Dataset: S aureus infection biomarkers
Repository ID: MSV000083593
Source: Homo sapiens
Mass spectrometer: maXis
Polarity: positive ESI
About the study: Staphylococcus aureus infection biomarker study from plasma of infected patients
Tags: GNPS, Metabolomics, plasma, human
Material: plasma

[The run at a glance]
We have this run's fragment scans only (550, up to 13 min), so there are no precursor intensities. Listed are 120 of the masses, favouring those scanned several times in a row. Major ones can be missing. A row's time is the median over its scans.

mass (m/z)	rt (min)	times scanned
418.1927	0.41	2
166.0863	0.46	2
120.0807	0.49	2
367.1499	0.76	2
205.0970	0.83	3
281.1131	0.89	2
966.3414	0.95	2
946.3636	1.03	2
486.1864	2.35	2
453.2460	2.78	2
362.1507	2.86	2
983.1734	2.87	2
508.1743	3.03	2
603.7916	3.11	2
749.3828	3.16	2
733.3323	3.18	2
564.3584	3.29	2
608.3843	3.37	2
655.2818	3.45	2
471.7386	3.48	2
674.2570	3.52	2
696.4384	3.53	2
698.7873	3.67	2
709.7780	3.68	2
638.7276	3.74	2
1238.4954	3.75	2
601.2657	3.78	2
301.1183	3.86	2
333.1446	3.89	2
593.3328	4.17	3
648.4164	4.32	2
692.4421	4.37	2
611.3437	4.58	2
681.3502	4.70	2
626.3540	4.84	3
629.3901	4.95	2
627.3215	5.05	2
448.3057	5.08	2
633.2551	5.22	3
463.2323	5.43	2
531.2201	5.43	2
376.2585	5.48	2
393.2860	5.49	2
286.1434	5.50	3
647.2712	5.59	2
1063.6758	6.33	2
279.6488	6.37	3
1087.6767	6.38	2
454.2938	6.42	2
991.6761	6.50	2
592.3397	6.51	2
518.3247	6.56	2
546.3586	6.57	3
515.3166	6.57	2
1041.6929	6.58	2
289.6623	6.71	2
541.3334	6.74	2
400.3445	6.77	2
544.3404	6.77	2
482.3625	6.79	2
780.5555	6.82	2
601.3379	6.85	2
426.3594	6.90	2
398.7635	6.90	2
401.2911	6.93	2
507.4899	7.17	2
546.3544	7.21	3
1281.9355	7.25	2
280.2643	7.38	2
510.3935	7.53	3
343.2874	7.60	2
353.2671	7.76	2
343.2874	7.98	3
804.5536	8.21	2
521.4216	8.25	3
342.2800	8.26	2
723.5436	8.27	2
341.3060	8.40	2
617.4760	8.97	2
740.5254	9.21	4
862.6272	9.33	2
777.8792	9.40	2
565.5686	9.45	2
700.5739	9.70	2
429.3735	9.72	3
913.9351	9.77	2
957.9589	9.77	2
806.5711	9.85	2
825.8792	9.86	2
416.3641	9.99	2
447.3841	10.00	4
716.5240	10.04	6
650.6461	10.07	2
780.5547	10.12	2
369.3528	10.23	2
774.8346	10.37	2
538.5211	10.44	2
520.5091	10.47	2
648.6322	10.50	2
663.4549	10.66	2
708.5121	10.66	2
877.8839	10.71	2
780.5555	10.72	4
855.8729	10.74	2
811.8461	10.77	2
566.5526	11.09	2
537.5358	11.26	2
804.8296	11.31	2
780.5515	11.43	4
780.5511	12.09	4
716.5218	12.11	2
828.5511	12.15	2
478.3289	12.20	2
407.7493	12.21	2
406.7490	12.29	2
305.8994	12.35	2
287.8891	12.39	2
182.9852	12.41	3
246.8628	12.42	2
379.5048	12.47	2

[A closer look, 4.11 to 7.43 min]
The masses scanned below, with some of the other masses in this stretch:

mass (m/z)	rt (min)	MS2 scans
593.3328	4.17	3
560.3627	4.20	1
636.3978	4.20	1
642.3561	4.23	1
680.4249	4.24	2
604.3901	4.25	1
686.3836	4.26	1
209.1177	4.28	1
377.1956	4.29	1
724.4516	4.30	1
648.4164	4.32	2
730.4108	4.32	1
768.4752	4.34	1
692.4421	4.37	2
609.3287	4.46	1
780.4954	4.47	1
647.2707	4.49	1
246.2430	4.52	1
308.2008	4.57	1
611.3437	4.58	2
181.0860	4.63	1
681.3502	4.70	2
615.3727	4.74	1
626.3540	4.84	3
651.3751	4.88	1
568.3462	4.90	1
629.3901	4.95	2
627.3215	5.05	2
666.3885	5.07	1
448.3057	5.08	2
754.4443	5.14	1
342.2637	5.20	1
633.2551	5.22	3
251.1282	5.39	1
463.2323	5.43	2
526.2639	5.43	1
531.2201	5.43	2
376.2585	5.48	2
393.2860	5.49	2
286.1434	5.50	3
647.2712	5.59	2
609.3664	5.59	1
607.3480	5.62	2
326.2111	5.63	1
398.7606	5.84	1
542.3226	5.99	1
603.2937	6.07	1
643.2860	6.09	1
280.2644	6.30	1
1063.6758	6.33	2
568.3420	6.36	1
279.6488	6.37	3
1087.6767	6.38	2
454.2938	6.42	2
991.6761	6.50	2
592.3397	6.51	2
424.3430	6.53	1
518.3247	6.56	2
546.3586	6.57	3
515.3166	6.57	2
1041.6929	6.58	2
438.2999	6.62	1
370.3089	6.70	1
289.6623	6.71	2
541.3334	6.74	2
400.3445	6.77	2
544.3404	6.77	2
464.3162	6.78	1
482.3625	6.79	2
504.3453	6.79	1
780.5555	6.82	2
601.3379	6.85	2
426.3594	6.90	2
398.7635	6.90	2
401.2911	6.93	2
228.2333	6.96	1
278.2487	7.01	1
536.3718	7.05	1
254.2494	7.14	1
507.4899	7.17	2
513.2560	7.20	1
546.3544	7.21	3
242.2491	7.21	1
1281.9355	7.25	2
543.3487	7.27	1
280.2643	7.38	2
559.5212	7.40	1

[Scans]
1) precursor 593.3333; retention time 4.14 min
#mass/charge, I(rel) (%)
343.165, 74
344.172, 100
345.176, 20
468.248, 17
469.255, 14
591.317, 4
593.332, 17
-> Assigned product ions: 469.255 C28H37O6+, 468.248 C26H34N3O5+. C33H45N4O6+; most likely C33H44N4O6 as [M+H]+. No structure assigned. Estimated probability 0.73. Class: Tetrapyrroles and derivatives.
Ranked candidates for C33H44N4O6 [M+H]+:
- CCC1=C(C)C(Cc2[nH]c(C=C3N=C(CC4NC(=O)C(C)C4CC)C(C)=C3CCC(=O)O)c(CCC(=O)O)c2C)NC1=O (in silico), p=16%
- none of these, p=84%

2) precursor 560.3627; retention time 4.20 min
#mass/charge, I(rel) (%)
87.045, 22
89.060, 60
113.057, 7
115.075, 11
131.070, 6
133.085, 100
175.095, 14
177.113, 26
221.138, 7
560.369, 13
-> C25H54NO12+; most likely C25H50O12 as [M+NH4]+. No structure assigned. Estimated probability 0.95. Class: Organooxygen compounds.
Ranked candidates for C25H50O12 [M+NH4]+:
- C=CCOCCOCCOCCOCCOCCOCCOCCOCCOCCOCCOCCO, p=44%
- CC(C)(C)OC(=O)CCOCCOCCOCCOCCOCCOCCOCCOCCOCCO, p=5%
- C=C(C)OCCOCCOCCOCCOCCOCCOCCOCCOCCOCCOCCO (in silico), p=3%
- none of these, p=48%

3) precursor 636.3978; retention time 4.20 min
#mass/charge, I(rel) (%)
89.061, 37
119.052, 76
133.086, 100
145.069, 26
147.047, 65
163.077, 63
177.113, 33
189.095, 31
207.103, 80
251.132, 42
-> Small ions: 89.061 C4H9O2+. No confident formula. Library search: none.

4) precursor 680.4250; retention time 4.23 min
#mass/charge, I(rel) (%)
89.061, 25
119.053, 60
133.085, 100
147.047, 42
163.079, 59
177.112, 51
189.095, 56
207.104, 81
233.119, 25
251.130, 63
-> Small ions: 89.061 C4H9O2+. No confident formula. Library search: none.

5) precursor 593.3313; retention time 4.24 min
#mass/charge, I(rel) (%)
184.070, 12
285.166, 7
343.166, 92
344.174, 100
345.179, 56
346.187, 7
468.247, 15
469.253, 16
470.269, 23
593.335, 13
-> C33H45N4O6+; most likely C33H44N4O6 as [M+H]+. No structure assigned. Estimated probability 0.87. Class: Tetrapyrroles and derivatives.
Ranked candidates for C33H44N4O6 [M+H]+:
- CCC1=C(C)C(=O)NC1CC1=NC(=Cc2[nH]c(CC3NC(=O)C(CC)C3C)c(C)c2CCC(=O)O)C(CCC(=O)O)=C1C (in silico), p=12%
- CCC=C(C)C(Cc1[nH]c(C=C2N=C(CC3NC(=O)C(C)=C3CC)C(C)=C2CCC(=O)O)c(CCC(=O)O)c1C)NC=O, p=4%
- none of these, p=84%

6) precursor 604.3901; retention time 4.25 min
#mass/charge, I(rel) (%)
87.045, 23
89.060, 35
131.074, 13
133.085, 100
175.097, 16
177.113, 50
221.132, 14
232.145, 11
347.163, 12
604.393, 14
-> Small ions: 89.060 C4H9O2+, 87.045 C4H7O2+. No confident formula. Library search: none.

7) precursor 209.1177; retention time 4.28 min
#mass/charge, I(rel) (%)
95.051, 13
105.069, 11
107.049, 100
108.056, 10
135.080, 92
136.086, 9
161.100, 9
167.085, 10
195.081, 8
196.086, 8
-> Peaks explained: 135.080 C9H11O+, 107.049 C7H7O+, 105.069 C8H9+. C12H17O3+; most likely C12H16O3 as [M+H]+. No structure assigned. Estimated probability 0.82.

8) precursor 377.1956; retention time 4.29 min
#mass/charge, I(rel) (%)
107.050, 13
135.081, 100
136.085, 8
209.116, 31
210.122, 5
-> Peaks explained: 209.116 C12H17O3+, 135.081 C9H11O+, 107.050 C7H7O+. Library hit: Bisphenol A bis(2,3-dihydroxypropyl) ether; C21H28O6; [M+H]+; CC(C)(c1ccc(OCC(O)CO)cc1)c1ccc(OCC(O)CO)cc1. Belongs to Benzenoids / Benzene and substituted derivatives.

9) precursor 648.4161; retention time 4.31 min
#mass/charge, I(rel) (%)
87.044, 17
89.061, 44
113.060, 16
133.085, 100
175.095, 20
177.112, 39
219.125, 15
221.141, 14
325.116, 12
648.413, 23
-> C29H62NO14+; most likely C29H58O14 as [M+NH4]+. No structure assigned. A better scan would help confirm this. Estimated probability 0.92.
Ranked candidates for C29H58O14 [M+NH4]+:
- C=CCOCCOCCOCCOCCOCCOCCOCCOCCOCCOCCOCCOCCOCCO, p=45%
- none of these, p=55%

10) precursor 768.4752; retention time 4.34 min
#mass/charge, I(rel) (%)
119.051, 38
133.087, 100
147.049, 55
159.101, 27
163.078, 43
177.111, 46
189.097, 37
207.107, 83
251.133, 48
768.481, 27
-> No confident formula. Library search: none.

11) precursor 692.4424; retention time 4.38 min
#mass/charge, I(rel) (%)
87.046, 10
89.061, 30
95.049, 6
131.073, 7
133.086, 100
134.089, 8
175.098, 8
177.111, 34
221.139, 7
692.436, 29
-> C31H66NO15+; most likely C31H62O15 as [M+NH4]+. No structure assigned. A better scan would help confirm this. Estimated probability 0.72.
Ranked candidates for C31H62O15 [M+NH4]+:
- C=CCOCCOCCOCCOCCOCCOCCOCCOCCOCCOCCOCCOCCOCCOCCO, p=17%
- CC(C)(C)OC(=O)CCOCCOCCOCCOCCOCCOCCOCCOCCOCCOCCOCCOCCO, p=13%
- OCCOCCOCCOCCOCCOCCOCCOCCOCCOCCOCCOCCOCCOC1CCCCO1, p=3%
- none of these, p=67%

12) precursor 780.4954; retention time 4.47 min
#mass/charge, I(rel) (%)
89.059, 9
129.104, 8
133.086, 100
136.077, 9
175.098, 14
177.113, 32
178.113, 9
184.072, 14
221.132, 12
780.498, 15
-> Tentative composition C35H74NO17+. This spectrum alone may not be enough to confirm it. Estimated probability 0.60.
Ranked candidates for C35H70O17 [M+NH4]+:
- C=CCOCCOCCOCCOCCOCCOCCOCCOCCOCCOCCOCCOCCOCCOCCOCCOCCO, p=16%
- none of these, p=84%

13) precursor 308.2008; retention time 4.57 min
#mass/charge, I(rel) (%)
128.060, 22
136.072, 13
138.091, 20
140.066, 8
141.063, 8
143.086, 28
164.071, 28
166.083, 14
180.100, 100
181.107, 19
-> The ion is C21H26NO+. A better scan would help confirm this. Some main peaks are unassigned, so the spectrum may be mixed.

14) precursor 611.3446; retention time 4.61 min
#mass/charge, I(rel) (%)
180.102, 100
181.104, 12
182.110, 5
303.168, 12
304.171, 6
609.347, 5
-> C33H47N4O7+; most likely C33H46N4O7 as [M+H]+. No structure assigned. Estimated probability 0.83. Class: Tetrapyrroles and derivatives.

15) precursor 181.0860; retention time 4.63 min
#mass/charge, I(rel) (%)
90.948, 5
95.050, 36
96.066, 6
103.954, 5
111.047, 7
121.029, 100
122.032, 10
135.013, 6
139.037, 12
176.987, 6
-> C10H13O3+; most likely C10H12O3 as [M+H]+. No structure assigned. A better scan would help confirm this. Estimated probability 0.84.

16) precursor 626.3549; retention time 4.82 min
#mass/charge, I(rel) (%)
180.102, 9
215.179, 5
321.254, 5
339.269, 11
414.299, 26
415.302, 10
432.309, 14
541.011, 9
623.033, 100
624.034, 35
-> Assigned product ions: 414.299 C26H40NO3+, 339.269 C24H35O+. C32H52NO11+; most likely C32H51NO11 as [M+H]+. No structure assigned. Some main peaks are unassigned, so the spectrum may be mixed.

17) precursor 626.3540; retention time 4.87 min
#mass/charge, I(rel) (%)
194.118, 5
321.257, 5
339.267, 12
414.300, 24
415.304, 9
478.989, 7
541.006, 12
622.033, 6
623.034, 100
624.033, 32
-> C32H52NO11+; most likely C32H51NO11 as [M+H]+. No structure assigned. Some main peaks are unassigned, so the spectrum may be mixed.

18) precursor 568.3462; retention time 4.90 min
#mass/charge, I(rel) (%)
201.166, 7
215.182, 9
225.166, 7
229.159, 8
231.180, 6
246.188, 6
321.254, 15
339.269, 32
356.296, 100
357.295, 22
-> Assigned product ions: 356.296 C24H38NO+, 339.269 C24H35O+, 229.159 C16H21O+, 225.166 C17H21+, 215.182 C16H23+, 201.166 C15H21+. C30H50NO9+; most likely C30H49NO9 as [M+H]+. No structure assigned. Estimated probability 0.89. Class: Steroids and steroid derivatives.
Ranked candidates for C30H49NO9 [M+H]+:
- CC(CCC(N)=O)C1CCC2C3CCC4CC(OC5OC(C(=O)O)C(O)C(O)C5O)CCC4(C)C3CC(O)C12C (in silico), p=20%
- none of these, p=80%

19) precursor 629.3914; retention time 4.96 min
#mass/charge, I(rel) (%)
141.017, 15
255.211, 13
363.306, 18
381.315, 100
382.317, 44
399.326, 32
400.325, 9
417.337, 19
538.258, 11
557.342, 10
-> Assigned ions: 417.337 C27H45O3+, 399.326 C27H43O2+, 255.211 C19H27+, 141.017 C6H5O4+. C33H57O11+; most likely C33H56O11 as [M+H]+. No structure assigned. Some main peaks are unassigned, so the spectrum may be mixed.

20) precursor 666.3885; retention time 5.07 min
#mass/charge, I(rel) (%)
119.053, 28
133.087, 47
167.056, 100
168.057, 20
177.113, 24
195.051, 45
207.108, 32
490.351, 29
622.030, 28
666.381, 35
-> Ranked ion formulas (unconfirmed): C32H60NO11S+, score 0.13. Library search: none.

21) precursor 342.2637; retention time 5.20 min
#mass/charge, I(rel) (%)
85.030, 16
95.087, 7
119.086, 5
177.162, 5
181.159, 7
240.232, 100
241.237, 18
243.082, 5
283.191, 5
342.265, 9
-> Assigned product ions: 240.232 C15H30NO+, 85.030 C4H5O2+. The ion is C19H36NO4+. Estimated probability 1.00. Class: Fatty Acyls.

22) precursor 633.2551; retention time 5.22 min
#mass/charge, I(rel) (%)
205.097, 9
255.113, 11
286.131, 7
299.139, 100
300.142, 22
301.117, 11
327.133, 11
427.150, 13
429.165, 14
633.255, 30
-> Tentative composition C33H37N4O9+. Estimated probability 0.66.

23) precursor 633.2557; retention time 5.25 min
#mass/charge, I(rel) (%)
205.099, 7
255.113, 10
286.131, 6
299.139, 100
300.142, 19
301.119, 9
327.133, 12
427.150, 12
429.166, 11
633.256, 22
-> Peaks explained: 301.119 C16H17N2O4+, 299.139 C17H19N2O3+, 286.131 C13H20NO6+, 255.113 C15H15N2O2+, 205.099 C11H13N2O2+. Tentative composition C33H37N4O9+. Estimated probability 0.66.

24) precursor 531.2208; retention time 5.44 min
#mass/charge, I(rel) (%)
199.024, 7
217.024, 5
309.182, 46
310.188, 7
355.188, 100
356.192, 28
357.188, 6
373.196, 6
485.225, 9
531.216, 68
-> Losses from the precursor: C6H8O6 to 355.188. Fragment formulas: 373.196 C20H30NaO5+, 309.182 C19H26NaO2+, 199.024 C8H7O6+. C26H36NaO10+; most likely C26H36O10 as [M+Na]+. No structure assigned. Estimated probability 0.89.

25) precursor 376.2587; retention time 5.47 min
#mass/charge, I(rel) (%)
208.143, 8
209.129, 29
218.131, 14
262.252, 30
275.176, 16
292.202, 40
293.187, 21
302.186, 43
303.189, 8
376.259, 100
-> Tentatively CC(C)(C)C(=O)Nc1cc(NC(=O)C(C)(C)C)cc(NC(=O)C(C)(C)C)c1 (C21H33N3O3, [M+H]+). Estimated probability 0.69. Class: Benzene and substituted derivatives.
Ranked candidates for C21H33N3O3 [M+H]+:
- CC(C)(C)C(=O)Nc1cc(NC(=O)C(C)(C)C)cc(NC(=O)C(C)(C)C)c1, p=69%
- none of these, p=31%

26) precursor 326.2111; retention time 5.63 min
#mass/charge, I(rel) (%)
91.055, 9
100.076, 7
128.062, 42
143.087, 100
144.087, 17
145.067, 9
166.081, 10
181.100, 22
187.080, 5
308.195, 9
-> Peaks explained: 181.100 C14H13+, 143.087 C11H11+. Tentative composition C21H28NO2+. Estimated probability 0.88.

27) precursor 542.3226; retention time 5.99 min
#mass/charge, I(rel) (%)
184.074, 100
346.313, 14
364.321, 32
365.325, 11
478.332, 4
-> Assigned product ions: 364.321 C23H42NO2+, 346.313 C23H40NO+, 184.074 C5H15NO4P+. Tentative composition C28H49NO7P+. Estimated probability 0.78. Class: Glycerophospholipids.

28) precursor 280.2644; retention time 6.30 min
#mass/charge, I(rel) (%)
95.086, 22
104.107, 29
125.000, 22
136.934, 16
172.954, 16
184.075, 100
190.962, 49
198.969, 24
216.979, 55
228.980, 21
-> Small ions: 104.107 C5H14NO+, 95.086 C7H11+. No confident formula. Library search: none.

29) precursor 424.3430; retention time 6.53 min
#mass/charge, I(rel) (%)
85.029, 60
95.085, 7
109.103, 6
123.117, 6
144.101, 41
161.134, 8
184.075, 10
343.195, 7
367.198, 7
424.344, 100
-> Fragments: 161.134 C12H17+, 144.101 C7H14NO2+, 95.085 C7H11+, 85.029 C4H5O2+. The ion is C25H46NO4+. Estimated probability 0.97. Class: Fatty Acyls.

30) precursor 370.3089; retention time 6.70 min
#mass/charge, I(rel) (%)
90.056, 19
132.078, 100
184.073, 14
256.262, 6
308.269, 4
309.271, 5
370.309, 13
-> Assigned ions: 256.262 C16H34NO+, 132.078 C4H10N3O2+, 90.056 C3H8NO2+. C20H40N3O3+; most likely C20H39N3O3 as [M+H]+. No structure assigned. Estimated probability 0.96.

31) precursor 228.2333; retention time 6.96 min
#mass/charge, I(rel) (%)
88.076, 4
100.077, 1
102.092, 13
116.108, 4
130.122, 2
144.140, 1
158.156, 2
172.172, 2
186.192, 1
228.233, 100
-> Assigned ions: 116.108 C6H14NO+, 102.092 C5H12NO+, 88.076 C4H10NO+. C14H30NO+; most likely C14H29NO as [M+H]+. No structure assigned. Estimated probability 0.96. Class: Fatty Acyls.

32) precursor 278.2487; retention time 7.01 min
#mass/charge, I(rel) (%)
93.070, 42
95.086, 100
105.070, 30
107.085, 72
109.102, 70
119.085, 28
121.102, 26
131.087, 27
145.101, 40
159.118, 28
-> Assigned product ions: 109.102 C8H13+, 107.085 C8H11+, 95.086 C7H11+. The ion is C18H32NO+. Estimated probability 0.99.

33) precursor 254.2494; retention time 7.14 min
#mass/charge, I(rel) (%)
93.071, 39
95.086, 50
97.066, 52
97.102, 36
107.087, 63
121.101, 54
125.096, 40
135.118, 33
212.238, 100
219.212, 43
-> Fragments: 219.212 C16H27+, 212.238 C14H30N+, 121.101 C9H13+, 107.087 C8H11+, 97.066 C6H9O+, 95.086 C7H11+. The ion is C16H32NO+. Estimated probability 0.99.

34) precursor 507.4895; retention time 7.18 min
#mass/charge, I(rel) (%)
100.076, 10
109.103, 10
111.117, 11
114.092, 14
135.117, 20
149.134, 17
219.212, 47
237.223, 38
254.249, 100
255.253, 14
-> Fragments: 254.249 C16H32NO+, 219.212 C16H27+. The ion is C32H63N2O2+. Estimated probability 0.91.

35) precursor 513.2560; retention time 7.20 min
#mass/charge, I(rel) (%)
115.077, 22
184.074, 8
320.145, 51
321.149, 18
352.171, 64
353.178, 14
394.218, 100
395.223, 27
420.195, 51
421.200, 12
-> C32H34FN2O3+; most likely C32H33FN2O3 as [M+H]+. No structure assigned. Estimated probability 0.97. Class: Pyrroles.
Ranked candidates for C32H33FN2O3 [M+H]+:
- COC(=O)CCCCn1c(-c2ccc(F)cc2)c(-c2ccccc2)c(C(=O)Nc2ccccc2)c1C(C)C (in silico), p=22%
- none of these, p=78%

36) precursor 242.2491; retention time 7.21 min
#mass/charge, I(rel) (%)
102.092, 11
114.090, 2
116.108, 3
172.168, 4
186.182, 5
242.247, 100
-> Fragments: 116.108 C6H14NO+, 114.090 C6H12NO+, 102.092 C5H12NO+. C15H32NO+; most likely C15H31NO as [M+H]+. No structure assigned. Estimated probability 0.91.
Ranked candidates for C15H31NO [M+H]+:
- 8-methyl-N-pentylnonanamide, CCCCCNC(=O)CCCCCCC(C)C, p=20%
- N-pentyldecanamide, CCCCCCCCCC(=O)NCCCCC, p=10%
- N-tridecylacetamide, CCCCCCCCCCCCCNC(C)=O, p=10%
- none of these, p=60%

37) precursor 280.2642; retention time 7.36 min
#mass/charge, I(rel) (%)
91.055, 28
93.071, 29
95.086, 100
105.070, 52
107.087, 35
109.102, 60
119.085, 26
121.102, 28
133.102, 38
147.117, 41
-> Fragments: 147.117 C11H15+, 109.102 C8H13+, 105.070 C8H9+, 95.086 C7H11+. Likely the lipid FA 18:2 amide (C18H33NO, [M+H]+). Estimated probability 0.75.

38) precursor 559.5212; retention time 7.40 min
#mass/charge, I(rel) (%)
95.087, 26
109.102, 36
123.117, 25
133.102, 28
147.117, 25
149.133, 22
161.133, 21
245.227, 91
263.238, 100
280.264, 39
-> Comes out with scan 37, and the two masses fit one molecule, C18H33NO, as [M+H]+ there and [2M+H]+ here. That would make the ion C36H67N2O2+.

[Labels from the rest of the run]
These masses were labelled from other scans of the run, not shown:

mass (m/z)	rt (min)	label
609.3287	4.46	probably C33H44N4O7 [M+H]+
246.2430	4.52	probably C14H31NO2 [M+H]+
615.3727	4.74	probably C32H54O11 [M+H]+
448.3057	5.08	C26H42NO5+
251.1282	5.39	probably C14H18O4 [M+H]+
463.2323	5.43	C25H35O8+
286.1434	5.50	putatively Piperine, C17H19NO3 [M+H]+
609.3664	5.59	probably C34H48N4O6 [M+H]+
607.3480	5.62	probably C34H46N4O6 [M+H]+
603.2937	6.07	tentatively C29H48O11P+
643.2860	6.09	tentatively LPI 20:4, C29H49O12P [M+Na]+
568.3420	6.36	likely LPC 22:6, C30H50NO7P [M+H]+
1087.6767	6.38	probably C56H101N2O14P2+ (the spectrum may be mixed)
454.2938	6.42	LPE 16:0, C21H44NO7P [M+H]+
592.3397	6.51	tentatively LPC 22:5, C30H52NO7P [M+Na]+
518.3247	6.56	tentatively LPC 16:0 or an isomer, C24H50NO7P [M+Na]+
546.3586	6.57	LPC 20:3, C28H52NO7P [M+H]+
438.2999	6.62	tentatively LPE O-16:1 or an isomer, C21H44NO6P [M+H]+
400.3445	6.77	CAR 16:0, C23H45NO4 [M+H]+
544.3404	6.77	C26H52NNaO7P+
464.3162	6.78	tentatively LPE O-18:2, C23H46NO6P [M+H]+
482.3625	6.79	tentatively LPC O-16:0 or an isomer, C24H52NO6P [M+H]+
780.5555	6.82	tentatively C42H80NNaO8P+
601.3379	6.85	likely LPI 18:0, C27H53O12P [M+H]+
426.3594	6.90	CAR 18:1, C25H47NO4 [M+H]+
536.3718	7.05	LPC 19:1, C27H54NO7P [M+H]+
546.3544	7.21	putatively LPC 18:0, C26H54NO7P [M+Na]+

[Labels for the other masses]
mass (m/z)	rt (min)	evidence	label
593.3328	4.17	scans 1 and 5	probably C33H44N4O6 [M+H]+
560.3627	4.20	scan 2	probably C25H50O12 [M+NH4]+, in a PEG-type series, so probably a contaminant
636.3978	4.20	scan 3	unassigned
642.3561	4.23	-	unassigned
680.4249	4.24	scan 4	unassigned
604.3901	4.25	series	likely a PEG-type polymer or detergent, one of a series 44.026 Da apart in neutral mass
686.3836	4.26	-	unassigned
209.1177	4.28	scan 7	probably C12H16O3 [M+H]+
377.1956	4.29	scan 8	putatively Bisphenol A bis(2,3-dihydroxypropyl) ether, C21H28O6 [M+H]+, usually a lab contaminant
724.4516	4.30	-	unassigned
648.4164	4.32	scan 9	probably C29H58O14 [M+NH4]+, in a PEG-type series, so probably a contaminant
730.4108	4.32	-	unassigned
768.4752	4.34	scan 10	unassigned
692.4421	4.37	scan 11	probably C31H62O15 [M+NH4]+, in a PEG-type series, so probably a contaminant
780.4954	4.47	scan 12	tentatively C35H74NO17+, in a PEG-type series, so probably a contaminant
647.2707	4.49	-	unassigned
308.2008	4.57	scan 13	probably C21H26NO+ (the spectrum may be mixed)
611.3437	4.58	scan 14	probably C33H46N4O7 [M+H]+
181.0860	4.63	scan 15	probably C10H12O3 [M+H]+
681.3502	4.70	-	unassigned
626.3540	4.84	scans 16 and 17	probably C32H51NO11 [M+H]+ (the spectrum may be mixed)
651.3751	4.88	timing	probably [M+Na]+ of the molecule that gives 629.3901 (C33H56O11)
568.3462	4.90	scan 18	probably C30H49NO9 [M+H]+
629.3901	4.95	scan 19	probably C33H56O11 [M+H]+ (the spectrum may be mixed)
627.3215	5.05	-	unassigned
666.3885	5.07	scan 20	unassigned
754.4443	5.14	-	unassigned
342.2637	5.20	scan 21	C19H36NO4+
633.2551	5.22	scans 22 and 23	tentatively C33H37N4O9+
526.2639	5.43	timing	probably [M+NH4]+ of the molecule that gives 531.2201 (C26H36O10)
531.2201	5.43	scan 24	probably C26H36O10 [M+Na]+
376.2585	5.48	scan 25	tentatively CC(C)(C)C(=O)Nc1cc(NC(=O)C(C)(C)C)cc(NC(=O)C(C)(C)C)c1, C21H33N3O3 [M+H]+, usually a lab contaminant
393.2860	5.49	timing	probably [M+NH4]+ of the molecule that gives 376.2585 (C21H33N3O3), usually a lab contaminant
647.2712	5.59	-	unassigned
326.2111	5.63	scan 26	tentatively C21H28NO2+
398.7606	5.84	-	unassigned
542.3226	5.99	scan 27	tentatively C28H49NO7P+
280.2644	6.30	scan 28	unassigned
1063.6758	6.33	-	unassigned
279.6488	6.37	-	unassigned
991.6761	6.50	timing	probably [2M+H]+ of the molecule that gives 518.3247 (tentatively LPC 16:0 or an isomer)
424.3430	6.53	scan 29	C25H46NO4+
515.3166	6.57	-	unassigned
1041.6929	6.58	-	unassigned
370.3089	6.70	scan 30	probably C20H39N3O3 [M+H]+
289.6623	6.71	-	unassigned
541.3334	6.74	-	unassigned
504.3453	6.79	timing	probably [M+Na]+ of the molecule that gives 482.3625 (tentatively LPC O-16:0 or an isomer)
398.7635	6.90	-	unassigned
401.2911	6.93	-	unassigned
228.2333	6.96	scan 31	probably C14H29NO [M+H]+
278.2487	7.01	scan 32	C18H32NO+
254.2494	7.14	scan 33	C16H32NO+
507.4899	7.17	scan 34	C32H63N2O2+
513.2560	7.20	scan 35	probably C32H33FN2O3 [M+H]+
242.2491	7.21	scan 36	probably C15H31NO [M+H]+
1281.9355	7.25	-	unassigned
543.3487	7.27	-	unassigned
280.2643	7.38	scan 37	likely FA 18:2 amide, C18H33NO [M+H]+
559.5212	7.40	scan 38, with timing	probably [2M+H]+ of the molecule that gives 280.2643 (likely FA 18:2 amide)

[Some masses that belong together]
- At 4.95 min, 2 masses probably come from one molecule, C33H56O11: 629.3901 [M+H]+ and 651.3751 [M+Na]+.
- At 5.43 min, 2 masses probably come from one molecule, C26H36O10: 531.2201 [M+Na]+ and 526.2639 [M+NH4]+.
- At 5.48 min, 2 masses probably come from one molecule, tentatively CC(C)(C)C(=O)Nc1cc(NC(=O)C(C)(C)C)cc(NC(=O)C(C)(C)C)c1 (C21H33N3O3), usually a lab contaminant: 376.2585 [M+H]+ and 393.2860 [M+NH4]+.
- At 6.56 min, 2 masses probably come from one molecule, tentatively LPC 16:0 or an isomer (C24H50NO7P): 518.3247 [M+Na]+ and 991.6761 [2M+H]+.
- At 6.79 min, 2 masses probably come from one molecule, tentatively LPC O-16:0 or an isomer (C24H52NO6P): 482.3625 [M+H]+ and 504.3453 [M+Na]+.
- At 7.38 min, 2 masses probably come from one molecule, likely FA 18:2 amide (C18H33NO): 280.2643 [M+H]+ and 559.5212 [2M+H]+.